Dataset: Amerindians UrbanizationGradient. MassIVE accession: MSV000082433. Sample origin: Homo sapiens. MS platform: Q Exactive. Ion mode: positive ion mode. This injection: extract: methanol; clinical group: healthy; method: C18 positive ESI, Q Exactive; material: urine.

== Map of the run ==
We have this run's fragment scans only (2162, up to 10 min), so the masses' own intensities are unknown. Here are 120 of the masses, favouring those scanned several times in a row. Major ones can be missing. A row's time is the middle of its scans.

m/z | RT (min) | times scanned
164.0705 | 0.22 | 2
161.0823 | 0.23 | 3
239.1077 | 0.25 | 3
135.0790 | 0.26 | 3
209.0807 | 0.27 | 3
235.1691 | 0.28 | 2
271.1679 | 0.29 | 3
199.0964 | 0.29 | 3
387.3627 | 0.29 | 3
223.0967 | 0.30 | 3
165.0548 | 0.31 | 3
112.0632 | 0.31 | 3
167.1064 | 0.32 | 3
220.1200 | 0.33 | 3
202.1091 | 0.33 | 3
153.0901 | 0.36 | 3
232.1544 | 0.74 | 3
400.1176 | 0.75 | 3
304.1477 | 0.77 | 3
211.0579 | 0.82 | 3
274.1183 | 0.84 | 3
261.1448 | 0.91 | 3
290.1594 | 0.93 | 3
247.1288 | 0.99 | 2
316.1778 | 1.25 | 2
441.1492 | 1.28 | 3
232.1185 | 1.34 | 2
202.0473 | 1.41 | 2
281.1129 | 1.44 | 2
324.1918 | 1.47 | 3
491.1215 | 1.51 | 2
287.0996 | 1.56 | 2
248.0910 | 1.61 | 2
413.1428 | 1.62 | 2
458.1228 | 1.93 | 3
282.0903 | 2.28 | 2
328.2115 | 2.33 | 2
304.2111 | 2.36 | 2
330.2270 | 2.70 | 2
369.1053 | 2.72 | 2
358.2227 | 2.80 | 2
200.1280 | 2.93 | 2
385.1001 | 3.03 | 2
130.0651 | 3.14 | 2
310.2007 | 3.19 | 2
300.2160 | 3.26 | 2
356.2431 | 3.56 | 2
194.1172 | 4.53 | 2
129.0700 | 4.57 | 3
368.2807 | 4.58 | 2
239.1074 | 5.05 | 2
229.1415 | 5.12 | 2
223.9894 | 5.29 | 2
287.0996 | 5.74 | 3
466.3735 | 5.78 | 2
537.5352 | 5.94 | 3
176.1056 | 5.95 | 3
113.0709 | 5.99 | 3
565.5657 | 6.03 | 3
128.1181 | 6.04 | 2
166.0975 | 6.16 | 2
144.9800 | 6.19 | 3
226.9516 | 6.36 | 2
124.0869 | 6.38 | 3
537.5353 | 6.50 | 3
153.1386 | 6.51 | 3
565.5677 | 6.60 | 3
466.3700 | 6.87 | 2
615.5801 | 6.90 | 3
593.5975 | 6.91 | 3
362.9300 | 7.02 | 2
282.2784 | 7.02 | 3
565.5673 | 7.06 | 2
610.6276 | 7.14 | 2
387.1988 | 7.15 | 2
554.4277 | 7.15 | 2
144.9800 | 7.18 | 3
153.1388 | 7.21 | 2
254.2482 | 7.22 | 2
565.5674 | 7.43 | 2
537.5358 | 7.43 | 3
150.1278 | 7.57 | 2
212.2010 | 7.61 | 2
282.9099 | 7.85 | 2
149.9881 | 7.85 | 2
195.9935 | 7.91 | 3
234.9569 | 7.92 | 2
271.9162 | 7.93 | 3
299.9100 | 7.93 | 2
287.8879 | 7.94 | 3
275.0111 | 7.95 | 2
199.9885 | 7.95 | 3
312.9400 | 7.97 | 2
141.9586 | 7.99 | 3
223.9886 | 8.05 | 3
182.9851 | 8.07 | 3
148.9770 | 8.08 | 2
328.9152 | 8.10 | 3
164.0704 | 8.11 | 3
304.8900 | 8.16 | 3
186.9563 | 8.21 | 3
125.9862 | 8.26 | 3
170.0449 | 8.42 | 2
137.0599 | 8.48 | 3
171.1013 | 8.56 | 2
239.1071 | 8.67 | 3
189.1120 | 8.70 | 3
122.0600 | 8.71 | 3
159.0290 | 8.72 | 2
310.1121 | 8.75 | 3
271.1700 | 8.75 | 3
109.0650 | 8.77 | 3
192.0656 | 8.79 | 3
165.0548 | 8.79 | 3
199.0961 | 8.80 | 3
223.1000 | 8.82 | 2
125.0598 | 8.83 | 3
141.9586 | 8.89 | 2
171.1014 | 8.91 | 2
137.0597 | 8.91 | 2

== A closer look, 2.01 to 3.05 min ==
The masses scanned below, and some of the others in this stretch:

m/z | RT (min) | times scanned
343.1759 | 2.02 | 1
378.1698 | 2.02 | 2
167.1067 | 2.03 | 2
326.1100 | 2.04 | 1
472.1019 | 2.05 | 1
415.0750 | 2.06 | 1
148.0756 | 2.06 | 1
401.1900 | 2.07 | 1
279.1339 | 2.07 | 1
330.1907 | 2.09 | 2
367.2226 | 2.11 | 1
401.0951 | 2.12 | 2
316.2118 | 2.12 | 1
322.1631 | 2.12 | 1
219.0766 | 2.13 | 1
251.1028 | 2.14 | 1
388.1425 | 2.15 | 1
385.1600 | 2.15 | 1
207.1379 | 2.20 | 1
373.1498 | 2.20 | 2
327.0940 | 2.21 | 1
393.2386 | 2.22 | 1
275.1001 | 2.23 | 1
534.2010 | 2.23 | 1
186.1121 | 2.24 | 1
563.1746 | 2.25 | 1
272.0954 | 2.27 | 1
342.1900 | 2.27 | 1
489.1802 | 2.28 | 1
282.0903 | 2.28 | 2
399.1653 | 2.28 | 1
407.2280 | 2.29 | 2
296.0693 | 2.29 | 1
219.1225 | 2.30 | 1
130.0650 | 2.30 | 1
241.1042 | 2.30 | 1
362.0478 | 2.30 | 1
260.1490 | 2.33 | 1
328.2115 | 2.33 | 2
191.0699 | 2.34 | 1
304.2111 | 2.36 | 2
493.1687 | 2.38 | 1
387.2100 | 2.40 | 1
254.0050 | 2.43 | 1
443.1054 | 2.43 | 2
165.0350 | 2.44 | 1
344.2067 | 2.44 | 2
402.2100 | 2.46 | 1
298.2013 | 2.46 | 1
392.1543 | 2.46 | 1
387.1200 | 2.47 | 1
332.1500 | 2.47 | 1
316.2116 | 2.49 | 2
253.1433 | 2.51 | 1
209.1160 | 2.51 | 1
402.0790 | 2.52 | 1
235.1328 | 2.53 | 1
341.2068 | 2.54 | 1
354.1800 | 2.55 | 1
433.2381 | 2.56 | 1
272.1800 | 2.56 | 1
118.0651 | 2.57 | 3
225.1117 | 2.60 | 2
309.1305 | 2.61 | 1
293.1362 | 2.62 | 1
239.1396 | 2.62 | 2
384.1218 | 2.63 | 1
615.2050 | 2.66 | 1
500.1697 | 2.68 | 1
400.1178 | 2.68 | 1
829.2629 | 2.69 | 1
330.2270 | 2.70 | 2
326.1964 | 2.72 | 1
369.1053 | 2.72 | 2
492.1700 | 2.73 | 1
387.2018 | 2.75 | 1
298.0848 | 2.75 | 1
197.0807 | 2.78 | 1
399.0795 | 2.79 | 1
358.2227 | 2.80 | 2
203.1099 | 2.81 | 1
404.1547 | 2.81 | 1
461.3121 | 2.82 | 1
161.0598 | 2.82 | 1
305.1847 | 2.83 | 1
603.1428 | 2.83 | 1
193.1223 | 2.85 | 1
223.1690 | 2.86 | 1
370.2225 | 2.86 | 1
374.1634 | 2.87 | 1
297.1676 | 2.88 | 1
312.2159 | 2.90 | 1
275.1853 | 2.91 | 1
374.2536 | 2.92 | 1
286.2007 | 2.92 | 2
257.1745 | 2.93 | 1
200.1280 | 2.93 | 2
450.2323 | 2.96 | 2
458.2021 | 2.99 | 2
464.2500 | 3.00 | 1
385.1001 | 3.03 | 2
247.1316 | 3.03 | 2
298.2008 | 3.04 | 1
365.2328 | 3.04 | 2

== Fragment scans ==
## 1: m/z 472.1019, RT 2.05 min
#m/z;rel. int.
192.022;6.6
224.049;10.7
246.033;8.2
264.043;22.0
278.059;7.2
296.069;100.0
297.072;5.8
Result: Neutral losses: C6H8O6 to 296.069. Candidate ion formulas, none certain: C18H22N3O10S+, score 0.56. If right, neutral C18H21N3O10S, [M+H]+. Under C18H22N3O10S+: fragment formulas: 296.069 C12H14N3O4S+, 278.059 C12H12N3O3S+, 264.043 C11H10N3O3S+, 246.033 C11H8N3O2S+, 192.022 C8H6N3OS+.

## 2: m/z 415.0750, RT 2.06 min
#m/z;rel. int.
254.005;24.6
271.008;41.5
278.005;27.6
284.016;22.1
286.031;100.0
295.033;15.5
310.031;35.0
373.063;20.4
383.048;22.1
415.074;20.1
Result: Neutral losses: CH4O to 383.048, C2H2O to 373.063.

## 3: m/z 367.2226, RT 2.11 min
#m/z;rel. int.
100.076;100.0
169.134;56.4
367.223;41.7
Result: Ion formula probably C19H31N2O5+. This ion alone may not settle the call.
Peak assignments:
367.223 C19H31N2O5+ (precursor)
169.134 C9H17N2O+
100.076 C5H10NO+

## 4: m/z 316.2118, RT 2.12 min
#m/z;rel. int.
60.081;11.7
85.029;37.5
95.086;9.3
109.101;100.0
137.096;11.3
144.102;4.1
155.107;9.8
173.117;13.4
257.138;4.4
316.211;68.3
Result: Tentatively the lipid CAR 9:1;O (C16H29NO5, [M+H]+).
Peak assignments:
316.211 C16H30NO5+ (precursor)
257.138 C13H21O5+
173.117 C9H17O3+
155.107 C9H15O2+
144.102 C7H14NO2+
137.096 C9H13O+
109.101 C8H13+
95.086 C7H11+
85.029 C4H5O2+
60.081 C3H10N+

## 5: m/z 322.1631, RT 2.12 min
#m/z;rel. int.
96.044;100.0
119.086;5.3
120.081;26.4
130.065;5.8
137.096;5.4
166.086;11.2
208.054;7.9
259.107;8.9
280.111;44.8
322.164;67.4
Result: The ion is C17H24NO5+.
Peak assignments:
322.164 C17H24NO5+ (precursor)
166.086 C9H12NO2+
137.096 C9H13O+
130.065 C9H8N+
120.081 C8H10N+
119.086 C9H11+
96.044 C5H6NO+

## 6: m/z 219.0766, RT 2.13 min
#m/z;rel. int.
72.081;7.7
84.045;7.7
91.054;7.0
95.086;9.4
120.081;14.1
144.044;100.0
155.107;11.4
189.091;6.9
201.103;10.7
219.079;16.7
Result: The ion is C11H11N2O3+.
Peak assignments:
219.079 C11H11N2O3+ (precursor)
144.044 C9H6NO+
120.081 C8H10N+
91.054 C7H7+
84.045 C4H6NO+

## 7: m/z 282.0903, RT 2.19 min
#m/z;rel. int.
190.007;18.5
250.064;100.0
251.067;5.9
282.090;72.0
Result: Tentatively COC(=O)Nc1nc2cc(SCCCO)ccc2[nH]1 (C12H15N3O3S, [M+H]+).
Candidates for C12H15N3O3S [M+H]+, with the chance of each:
60% COC(=O)Nc1nc2cc(SCCCO)ccc2[nH]1
40% none of these
Peak assignments:
282.090 C12H16N3O3S+ (precursor)
250.064 C11H12N3O2S+

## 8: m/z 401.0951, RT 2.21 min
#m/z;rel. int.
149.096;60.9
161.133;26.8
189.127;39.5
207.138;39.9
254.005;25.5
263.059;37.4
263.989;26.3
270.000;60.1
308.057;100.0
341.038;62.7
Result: Fragments with one fitting formula: 161.133 C12H17+, 149.096 C10H13O+. Candidate ion formulas, none certain: C15H21N4O5S2+, score 0.18.

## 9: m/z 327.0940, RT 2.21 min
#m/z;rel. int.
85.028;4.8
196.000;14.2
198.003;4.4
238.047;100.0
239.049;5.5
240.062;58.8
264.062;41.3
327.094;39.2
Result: Candidate ion formulas, none certain: C12H15N4O7+, score 0.67; C18H13F2N2O2+, score 0.09. If right, neutral C12H14N4O7, [M+H]+. Under C12H15N4O7+: assigned product ions: 264.062 C11H10N3O5+, 240.062 C9H10N3O5+, 238.047 C9H8N3O5+, 85.028 C4H5O2+.

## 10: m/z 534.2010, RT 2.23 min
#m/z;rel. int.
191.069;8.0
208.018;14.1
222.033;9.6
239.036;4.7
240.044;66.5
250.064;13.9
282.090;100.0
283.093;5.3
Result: No confident match or formula.

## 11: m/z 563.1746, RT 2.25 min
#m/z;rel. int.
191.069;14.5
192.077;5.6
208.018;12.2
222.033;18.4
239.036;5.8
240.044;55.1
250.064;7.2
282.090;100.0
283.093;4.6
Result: Elutes with scan 7, and together they fit one molecule, C12H15N3O3S, as [M+H]+ there and [2M+H]+ here. Without that clue: Ion formula probably C25H32NaO13+. This scan alone may not settle the call.
Peak assignments:
282.090 C17H14O4+•
191.069 C9H12NaO3+

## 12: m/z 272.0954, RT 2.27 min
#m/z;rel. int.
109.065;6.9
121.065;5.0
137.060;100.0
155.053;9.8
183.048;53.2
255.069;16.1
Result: Ion formula probably C12H18NO4S+.
Peak assignments:
255.069 C12H15O4S+
183.048 C9H11O2S+
155.053 C8H11OS+
137.060 C8H9O2+
121.065 C8H9O+
109.065 C7H9O+

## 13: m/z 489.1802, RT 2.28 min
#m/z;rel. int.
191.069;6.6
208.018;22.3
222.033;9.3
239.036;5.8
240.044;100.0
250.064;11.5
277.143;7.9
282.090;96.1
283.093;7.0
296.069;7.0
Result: Ion formula probably C23H29N4O6S+.
Peak assignments:
277.143 C16H21O4+
208.018 C8H6N3O2S+

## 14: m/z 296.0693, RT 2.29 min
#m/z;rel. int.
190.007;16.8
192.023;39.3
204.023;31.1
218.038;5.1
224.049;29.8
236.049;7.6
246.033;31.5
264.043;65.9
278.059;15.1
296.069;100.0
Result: Ion C12H14N3O4S+, likely [M+H]+ of C12H13N3O4S; structure open. Class: Benzimidazoles.
Candidates for C12H13N3O4S [M+H]+, with the chance of each:
22% COC(=O)Nc1nc2ccc(SCCC(=O)O)cc2[nH]1 (in silico)
78% none of these
Peak assignments:
296.069 C12H14N3O4S+ (precursor)
278.059 C12H12N3O3S+
264.043 C11H10N3O3S+
246.033 C11H8N3O2S+
236.049 C10H10N3O2S+
224.049 C9H10N3O2S+
218.038 C10H8N3OS+
204.023 C9H6N3OS+
192.023 C8H6N3OS+

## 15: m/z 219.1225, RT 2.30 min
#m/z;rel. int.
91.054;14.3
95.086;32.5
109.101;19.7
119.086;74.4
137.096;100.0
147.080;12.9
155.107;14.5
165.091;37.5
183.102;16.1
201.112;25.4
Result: Tentatively 4-hydroxydecanedioic acid, O=C(O)CCCCCC(O)CCC(=O)O or a related isomer (C10H18O5, [M+H]+). Class: Hydroxy acids and derivatives.
Peak assignments:
201.112 C10H17O4+
183.102 C10H15O3+
165.091 C10H13O2+
155.107 C9H15O2+
147.080 C10H11O+
137.096 C9H13O+
119.086 C9H11+
109.101 C8H13+
95.086 C7H11+
91.054 C7H7+

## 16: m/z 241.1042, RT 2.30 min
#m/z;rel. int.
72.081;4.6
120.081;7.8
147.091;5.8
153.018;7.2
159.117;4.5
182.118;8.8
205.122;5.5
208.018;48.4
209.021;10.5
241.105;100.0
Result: Comes out with scan 15, and together they fit one molecule, C10H18O5, as [M+H]+ there and [M+Na]+ here. Going by this scan only: Fragments with one fitting formula: 147.091 C9H11N2+, 120.081 C8H10N+, 72.081 C4H10N+.

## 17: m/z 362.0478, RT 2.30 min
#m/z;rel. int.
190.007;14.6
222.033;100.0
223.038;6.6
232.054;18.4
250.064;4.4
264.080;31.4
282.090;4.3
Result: Candidate ion formulas, none certain: C12H16N3O6S2+, score 0.73. If right, neutral C12H15N3O6S2, [M+H]+. Under C12H16N3O6S2+: fragments: 282.090 C12H16N3O3S+, 264.080 C12H14N3O2S+, 250.064 C11H12N3O2S+, 232.054 C11H10N3OS+, 222.033 C9H8N3O2S+.

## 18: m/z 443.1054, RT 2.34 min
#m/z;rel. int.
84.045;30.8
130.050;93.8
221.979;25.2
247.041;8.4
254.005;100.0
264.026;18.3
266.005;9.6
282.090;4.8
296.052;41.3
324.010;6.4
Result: Fragments with one fitting formula: 130.050 C5H8NO3+, 84.045 C4H6NO+. Candidate ion formulas, none certain: C17H23N4O6S2+, score 0.24.

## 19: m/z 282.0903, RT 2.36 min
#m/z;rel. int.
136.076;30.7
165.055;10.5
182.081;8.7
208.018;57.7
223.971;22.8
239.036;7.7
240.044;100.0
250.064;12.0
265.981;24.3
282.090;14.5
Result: C12H15N3O3S, seen as [M+H]+; assigned to Albendazole oxide, CCC[S+]([O-])c1ccc2nc(NC(=O)OC)[nH]c2c1. Class: Benzimidazoles.
Candidates for C12H15N3O3S [M+H]+, with the chance of each:
100% Albendazole oxide, CCC[S+]([O-])c1ccc2nc(NC(=O)OC)[nH]c2c1
0% none of these
Peak assignments:
282.090 C12H16N3O3S+ (precursor)
250.064 C11H12N3O2S+
240.044 C9H10N3O3S+
208.018 C8H6N3O2S+
182.081 C9H12NO3+
165.055 C9H9O3+
136.076 C8H10NO+

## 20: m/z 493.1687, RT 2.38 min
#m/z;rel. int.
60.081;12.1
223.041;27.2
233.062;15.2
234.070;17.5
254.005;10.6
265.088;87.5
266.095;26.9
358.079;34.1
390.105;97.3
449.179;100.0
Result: Neutral losses: CO2 to 449.179. Fragments with one fitting formula: 60.081 C3H10N+.

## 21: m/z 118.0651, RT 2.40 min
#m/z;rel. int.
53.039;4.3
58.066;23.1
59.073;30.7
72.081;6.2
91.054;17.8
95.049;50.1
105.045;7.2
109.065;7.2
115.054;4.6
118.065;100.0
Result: The ion is C8H8N+. Possibly formed in the source.

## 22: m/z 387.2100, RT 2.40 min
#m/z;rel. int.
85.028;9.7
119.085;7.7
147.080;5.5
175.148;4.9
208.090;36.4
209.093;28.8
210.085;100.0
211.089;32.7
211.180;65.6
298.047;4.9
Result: Fragments with one fitting formula: 119.085 C9H11+, 85.028 C4H5O2+.

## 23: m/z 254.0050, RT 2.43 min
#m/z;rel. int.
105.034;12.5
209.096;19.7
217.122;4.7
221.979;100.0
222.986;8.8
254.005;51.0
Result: Neutral losses: CH4O to 221.979. Candidate ion formulas, none certain: C9H8N3O2S2+, score 0.13; C6H9NO8P+, score 0.09.

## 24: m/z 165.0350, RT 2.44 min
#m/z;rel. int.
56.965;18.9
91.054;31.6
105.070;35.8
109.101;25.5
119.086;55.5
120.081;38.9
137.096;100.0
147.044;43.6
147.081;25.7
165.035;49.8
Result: Fragments with one fitting formula: 105.070 C8H9+, 91.054 C7H7+.

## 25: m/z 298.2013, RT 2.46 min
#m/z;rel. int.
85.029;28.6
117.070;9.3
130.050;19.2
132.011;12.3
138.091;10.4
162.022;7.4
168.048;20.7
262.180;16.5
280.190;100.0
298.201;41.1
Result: Ion C16H28NO4+, likely [M+H]+ of C16H27NO4; structure open.
Peak assignments:
298.201 C16H28NO4+ (precursor)
280.190 C16H26NO3+
262.180 C16H24NO2+
138.091 C8H12NO+
130.050 C5H8NO3+
117.070 C9H9+
85.029 C4H5O2+

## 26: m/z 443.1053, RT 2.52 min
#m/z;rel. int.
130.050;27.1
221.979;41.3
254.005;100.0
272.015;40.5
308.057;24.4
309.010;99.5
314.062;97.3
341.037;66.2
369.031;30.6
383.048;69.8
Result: Neutral losses: C5H7NO3 to 314.062. Fragments with one fitting formula: 130.050 C5H8NO3+. Candidate ion formulas, none certain: C17H23N4O6S2+, score 0.13.

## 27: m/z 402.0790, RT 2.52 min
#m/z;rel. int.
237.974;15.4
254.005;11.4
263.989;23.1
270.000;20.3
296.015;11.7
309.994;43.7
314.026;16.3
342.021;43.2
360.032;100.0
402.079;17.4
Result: Neutral losses: C3H6 to 360.032. Candidate ion formulas, none certain: C14H16N3O11+, score 0.27.

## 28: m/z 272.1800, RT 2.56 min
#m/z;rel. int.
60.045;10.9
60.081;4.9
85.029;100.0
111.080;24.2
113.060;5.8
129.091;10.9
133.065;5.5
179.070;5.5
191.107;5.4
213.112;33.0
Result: Fragments with one fitting formula: 60.045 C2H6NO+.

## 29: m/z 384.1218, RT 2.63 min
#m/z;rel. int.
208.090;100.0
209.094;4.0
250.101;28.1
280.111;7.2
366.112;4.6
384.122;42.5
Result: Ion formula probably C16H22N3O6S+.
Candidates for C16H21N3O6S [M+H]+, with the chance of each:
11% CCCSc1ccc2nc(N)n(C3OC(C(=O)O)C(O)C(O)C3O)c2c1 (in silico)
89% none of these
Peak assignments:
384.122 C16H22N3O6S+ (precursor)
366.112 C16H20N3O5S+
280.111 C13H18N3O2S+
250.101 C12H16N3OS+
208.090 C10H14N3S+

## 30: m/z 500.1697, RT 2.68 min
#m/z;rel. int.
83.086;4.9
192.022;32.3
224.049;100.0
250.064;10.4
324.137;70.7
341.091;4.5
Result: Neutral losses: C6H8O6 to 324.137. Candidate ion formulas, none certain: C21H30N3O9S+, score 0.12.

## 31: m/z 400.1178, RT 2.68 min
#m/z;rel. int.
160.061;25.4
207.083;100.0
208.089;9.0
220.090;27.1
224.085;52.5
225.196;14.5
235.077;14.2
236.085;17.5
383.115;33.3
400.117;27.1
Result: Neutral losses: C6H8O6 to 224.085. Candidate ion formulas, none certain: C16H22N3O7S+, score 0.75. If right, neutral C16H21N3O7S, [M+H]+. Under C16H22N3O7S+: peaks explained: 236.085 C11H14N3OS+, 224.085 C10H14N3OS+, 220.090 C11H14N3S+, 160.061 C6H10NO4+.

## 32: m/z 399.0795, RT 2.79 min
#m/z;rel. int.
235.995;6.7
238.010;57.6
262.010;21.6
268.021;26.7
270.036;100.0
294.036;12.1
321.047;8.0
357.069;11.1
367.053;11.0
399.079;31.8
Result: Neutral losses: CH4O to 367.053, C2H2O to 357.069, C5H7NO3 to 270.036. Candidate ion formulas, none certain: C15H19N4O5S2+, score 0.26.

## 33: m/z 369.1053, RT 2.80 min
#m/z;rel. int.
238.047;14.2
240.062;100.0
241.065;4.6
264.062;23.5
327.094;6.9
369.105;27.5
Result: Ion formula probably C17H18N2NaO6+. This ion alone may not settle the call.
Peak assignments:
369.105 C17H18N2NaO6+ (precursor)
327.094 C15H16N2NaO5+
264.062 C14H11NNaO3+
240.062 C12H11NNaO3+
238.047 C12H9NNaO3+

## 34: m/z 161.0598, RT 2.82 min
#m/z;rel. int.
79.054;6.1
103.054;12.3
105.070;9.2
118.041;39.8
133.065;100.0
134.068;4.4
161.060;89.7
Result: C10H10O3, seen as [M+H-H2O]+. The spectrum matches 4-Methoxycinnamic acid, COc1ccc(C=CC(=O)O)cc1 (MSI level 2). Class: Phenylpropanoids and polyketides > Cinnamic acids and derivatives.
Peak assignments:
161.060 C10H9O2+ (precursor)
133.065 C9H9O+
118.041 C8H6O+•
105.070 C8H9+
103.054 C8H7+
79.054 C6H7+

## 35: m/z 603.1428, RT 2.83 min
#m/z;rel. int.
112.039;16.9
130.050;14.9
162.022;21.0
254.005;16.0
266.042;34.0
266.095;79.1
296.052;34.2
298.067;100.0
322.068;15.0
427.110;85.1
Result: Neutral losses: C6H8O6 to 427.110. Fragments with one fitting formula: 130.050 C5H8NO3+, 112.039 C5H6NO2+.

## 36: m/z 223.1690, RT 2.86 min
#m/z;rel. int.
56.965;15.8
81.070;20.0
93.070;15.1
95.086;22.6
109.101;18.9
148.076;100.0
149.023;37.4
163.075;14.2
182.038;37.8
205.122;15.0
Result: The ion is C14H23O2+. Possibly formed in the source. Much of the strong signal is not assigned to this ion.

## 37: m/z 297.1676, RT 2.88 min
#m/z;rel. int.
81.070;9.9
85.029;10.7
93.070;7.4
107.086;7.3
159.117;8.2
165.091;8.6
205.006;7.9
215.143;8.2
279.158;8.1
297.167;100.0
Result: Ion C14H26NaO5+, likely [M+Na]+ of C14H26O5; structure open. This ion alone may not settle the call.
Peak assignments:
297.167 C14H26NaO5+ (precursor)
279.158 C14H24NaO4+
159.117 C12H15+
107.086 C8H11+
93.070 C7H9+
85.029 C4H5O2+
81.070 C6H9+

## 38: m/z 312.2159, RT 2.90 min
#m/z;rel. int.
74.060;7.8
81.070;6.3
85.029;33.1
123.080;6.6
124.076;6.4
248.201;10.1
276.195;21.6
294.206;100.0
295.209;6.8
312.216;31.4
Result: The ion is C17H30NO4+.
Peak assignments:
312.216 C17H30NO4+ (precursor)
294.206 C17H28NO3+
276.195 C17H26NO2+
248.201 C16H26NO+
124.076 C7H10NO+
123.080 C8H11O+
85.029 C4H5O2+
81.070 C6H9+
74.060 C3H8NO+

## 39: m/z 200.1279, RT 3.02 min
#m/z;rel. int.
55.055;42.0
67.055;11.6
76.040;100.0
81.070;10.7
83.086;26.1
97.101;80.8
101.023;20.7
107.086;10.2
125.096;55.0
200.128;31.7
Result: Level 3: related to the [M+H-H2O]+ ion of 3-hydroxylauroyl glycine, CCCCCCCCCC(O)CC(=O)NCC(=O)O, with -C4H8 (-56.0626 Da). Ion formula C10H18NO3+. Treat the relationship as a lead only.
Peak assignments:
200.128 C10H18NO3+ (precursor)
125.096 C8H13O+
107.086 C8H11+
97.101 C7H13+
83.086 C6H11+
81.070 C6H9+
76.040 C2H6NO2+
67.055 C5H7+
55.055 C4H7+

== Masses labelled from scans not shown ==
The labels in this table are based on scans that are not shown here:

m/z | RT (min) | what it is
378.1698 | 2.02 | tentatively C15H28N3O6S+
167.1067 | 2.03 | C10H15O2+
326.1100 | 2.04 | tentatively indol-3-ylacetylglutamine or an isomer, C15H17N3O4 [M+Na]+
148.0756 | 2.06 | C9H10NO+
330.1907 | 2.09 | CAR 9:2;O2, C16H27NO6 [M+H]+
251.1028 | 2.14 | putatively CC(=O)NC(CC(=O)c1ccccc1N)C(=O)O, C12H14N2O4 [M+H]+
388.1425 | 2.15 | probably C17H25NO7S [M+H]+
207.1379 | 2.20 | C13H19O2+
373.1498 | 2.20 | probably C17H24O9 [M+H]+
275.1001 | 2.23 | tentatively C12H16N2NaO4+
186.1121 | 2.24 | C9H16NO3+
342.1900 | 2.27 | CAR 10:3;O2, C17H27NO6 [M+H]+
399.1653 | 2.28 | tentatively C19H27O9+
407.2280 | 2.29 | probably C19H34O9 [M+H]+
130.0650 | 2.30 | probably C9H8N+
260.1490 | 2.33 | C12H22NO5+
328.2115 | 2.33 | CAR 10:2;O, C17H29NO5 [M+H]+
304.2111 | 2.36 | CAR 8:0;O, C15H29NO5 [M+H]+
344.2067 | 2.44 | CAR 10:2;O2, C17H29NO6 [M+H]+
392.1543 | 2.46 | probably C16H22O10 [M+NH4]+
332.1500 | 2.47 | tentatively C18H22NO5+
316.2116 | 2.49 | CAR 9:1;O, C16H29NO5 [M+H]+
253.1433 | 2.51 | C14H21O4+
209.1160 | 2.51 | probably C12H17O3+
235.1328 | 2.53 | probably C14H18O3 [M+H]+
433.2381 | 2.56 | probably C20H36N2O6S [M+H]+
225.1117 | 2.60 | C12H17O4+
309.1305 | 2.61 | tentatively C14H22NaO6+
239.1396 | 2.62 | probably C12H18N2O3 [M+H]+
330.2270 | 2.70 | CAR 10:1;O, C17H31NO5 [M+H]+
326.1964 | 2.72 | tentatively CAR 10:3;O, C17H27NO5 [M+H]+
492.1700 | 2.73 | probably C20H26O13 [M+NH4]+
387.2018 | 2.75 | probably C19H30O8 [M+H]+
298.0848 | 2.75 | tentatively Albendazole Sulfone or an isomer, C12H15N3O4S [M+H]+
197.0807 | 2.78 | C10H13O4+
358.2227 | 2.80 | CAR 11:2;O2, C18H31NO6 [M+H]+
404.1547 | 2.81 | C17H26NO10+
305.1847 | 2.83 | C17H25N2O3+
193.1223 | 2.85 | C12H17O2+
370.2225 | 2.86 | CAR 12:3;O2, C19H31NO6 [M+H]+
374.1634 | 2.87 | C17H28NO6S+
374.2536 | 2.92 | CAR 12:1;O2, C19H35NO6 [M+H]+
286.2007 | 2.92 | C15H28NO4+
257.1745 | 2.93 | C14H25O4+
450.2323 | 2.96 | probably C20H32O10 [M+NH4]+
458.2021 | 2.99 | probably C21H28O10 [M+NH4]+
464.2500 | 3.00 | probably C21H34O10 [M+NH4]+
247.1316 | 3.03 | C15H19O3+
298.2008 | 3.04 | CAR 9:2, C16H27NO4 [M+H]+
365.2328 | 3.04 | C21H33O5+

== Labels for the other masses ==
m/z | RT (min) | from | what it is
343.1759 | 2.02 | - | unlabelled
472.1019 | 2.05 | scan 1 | unlabelled
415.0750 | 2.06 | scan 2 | unlabelled
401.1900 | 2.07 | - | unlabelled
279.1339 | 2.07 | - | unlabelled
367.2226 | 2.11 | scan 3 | tentatively C19H31N2O5+
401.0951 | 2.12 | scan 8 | unlabelled
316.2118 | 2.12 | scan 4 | tentatively CAR 9:1;O, C16H29NO5 [M+H]+
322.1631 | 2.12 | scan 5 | C17H24NO5+
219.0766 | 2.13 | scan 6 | C11H11N2O3+
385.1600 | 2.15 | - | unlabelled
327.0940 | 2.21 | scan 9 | unlabelled
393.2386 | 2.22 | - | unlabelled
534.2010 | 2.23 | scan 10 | unlabelled
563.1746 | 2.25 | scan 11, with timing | tentatively C25H32NaO13+, though it may just be [2M+H]+ of the molecule that gives 282.0903 (Albendazole oxide)
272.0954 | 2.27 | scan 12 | tentatively C12H18NO4S+
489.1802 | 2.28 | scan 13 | tentatively C23H29N4O6S+
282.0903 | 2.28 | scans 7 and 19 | Albendazole oxide, C12H15N3O3S [M+H]+
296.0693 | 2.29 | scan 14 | probably C12H13N3O4S [M+H]+
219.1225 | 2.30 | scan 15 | tentatively 4-hydroxydecanedioic acid or an isomer, C10H18O5 [M+H]+
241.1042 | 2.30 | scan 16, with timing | probably [M+Na]+ of the molecule that gives 219.1225 (tentatively 4-hydroxydecanedioic acid or an isomer)
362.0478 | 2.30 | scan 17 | unlabelled
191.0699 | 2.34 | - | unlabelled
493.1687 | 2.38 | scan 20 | unlabelled
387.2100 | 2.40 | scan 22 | unlabelled
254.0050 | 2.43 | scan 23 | unlabelled
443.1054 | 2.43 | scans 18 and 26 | unlabelled
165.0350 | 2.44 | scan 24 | unlabelled
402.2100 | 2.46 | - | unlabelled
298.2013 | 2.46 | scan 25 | probably C16H27NO4 [M+H]+
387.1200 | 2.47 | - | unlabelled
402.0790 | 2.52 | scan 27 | unlabelled
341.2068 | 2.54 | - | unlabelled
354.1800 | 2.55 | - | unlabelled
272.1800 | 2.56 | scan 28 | unlabelled
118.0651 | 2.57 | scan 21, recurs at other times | probably C8H8N+ (perhaps background, or a peak's tail)
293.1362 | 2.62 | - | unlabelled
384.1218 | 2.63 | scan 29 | tentatively C16H22N3O6S+
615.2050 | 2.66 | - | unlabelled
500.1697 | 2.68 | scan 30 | unlabelled
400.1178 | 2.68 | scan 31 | unlabelled
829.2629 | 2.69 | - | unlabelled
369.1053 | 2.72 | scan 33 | tentatively C17H18N2NaO6+
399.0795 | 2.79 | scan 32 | unlabelled
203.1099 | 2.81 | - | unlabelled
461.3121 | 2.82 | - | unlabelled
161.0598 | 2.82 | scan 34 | putatively 4-Methoxycinnamic acid, C10H10O3 [M+H-H2O]+
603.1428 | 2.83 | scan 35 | unlabelled
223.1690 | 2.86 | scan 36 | probably C14H23O2+ (the spectrum may be mixed)
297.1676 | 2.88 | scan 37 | probably C14H26O5 [M+Na]+
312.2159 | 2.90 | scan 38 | C17H30NO4+
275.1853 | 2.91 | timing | probably [M+H]+ of the molecule that gives 297.1676 (C14H26O5)
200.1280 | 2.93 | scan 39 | C10H18NO3+
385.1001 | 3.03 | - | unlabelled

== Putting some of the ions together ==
- At 2.30 min, 2 masses probably come from one molecule, tentatively 4-hydroxydecanedioic acid or an isomer (C10H18O5): 219.1225 [M+H]+ and 241.1042 [M+Na]+.
- At 2.88 min, 2 masses probably come from one molecule, C14H26O5: 297.1676 [M+Na]+ and 275.1853 [M+H]+.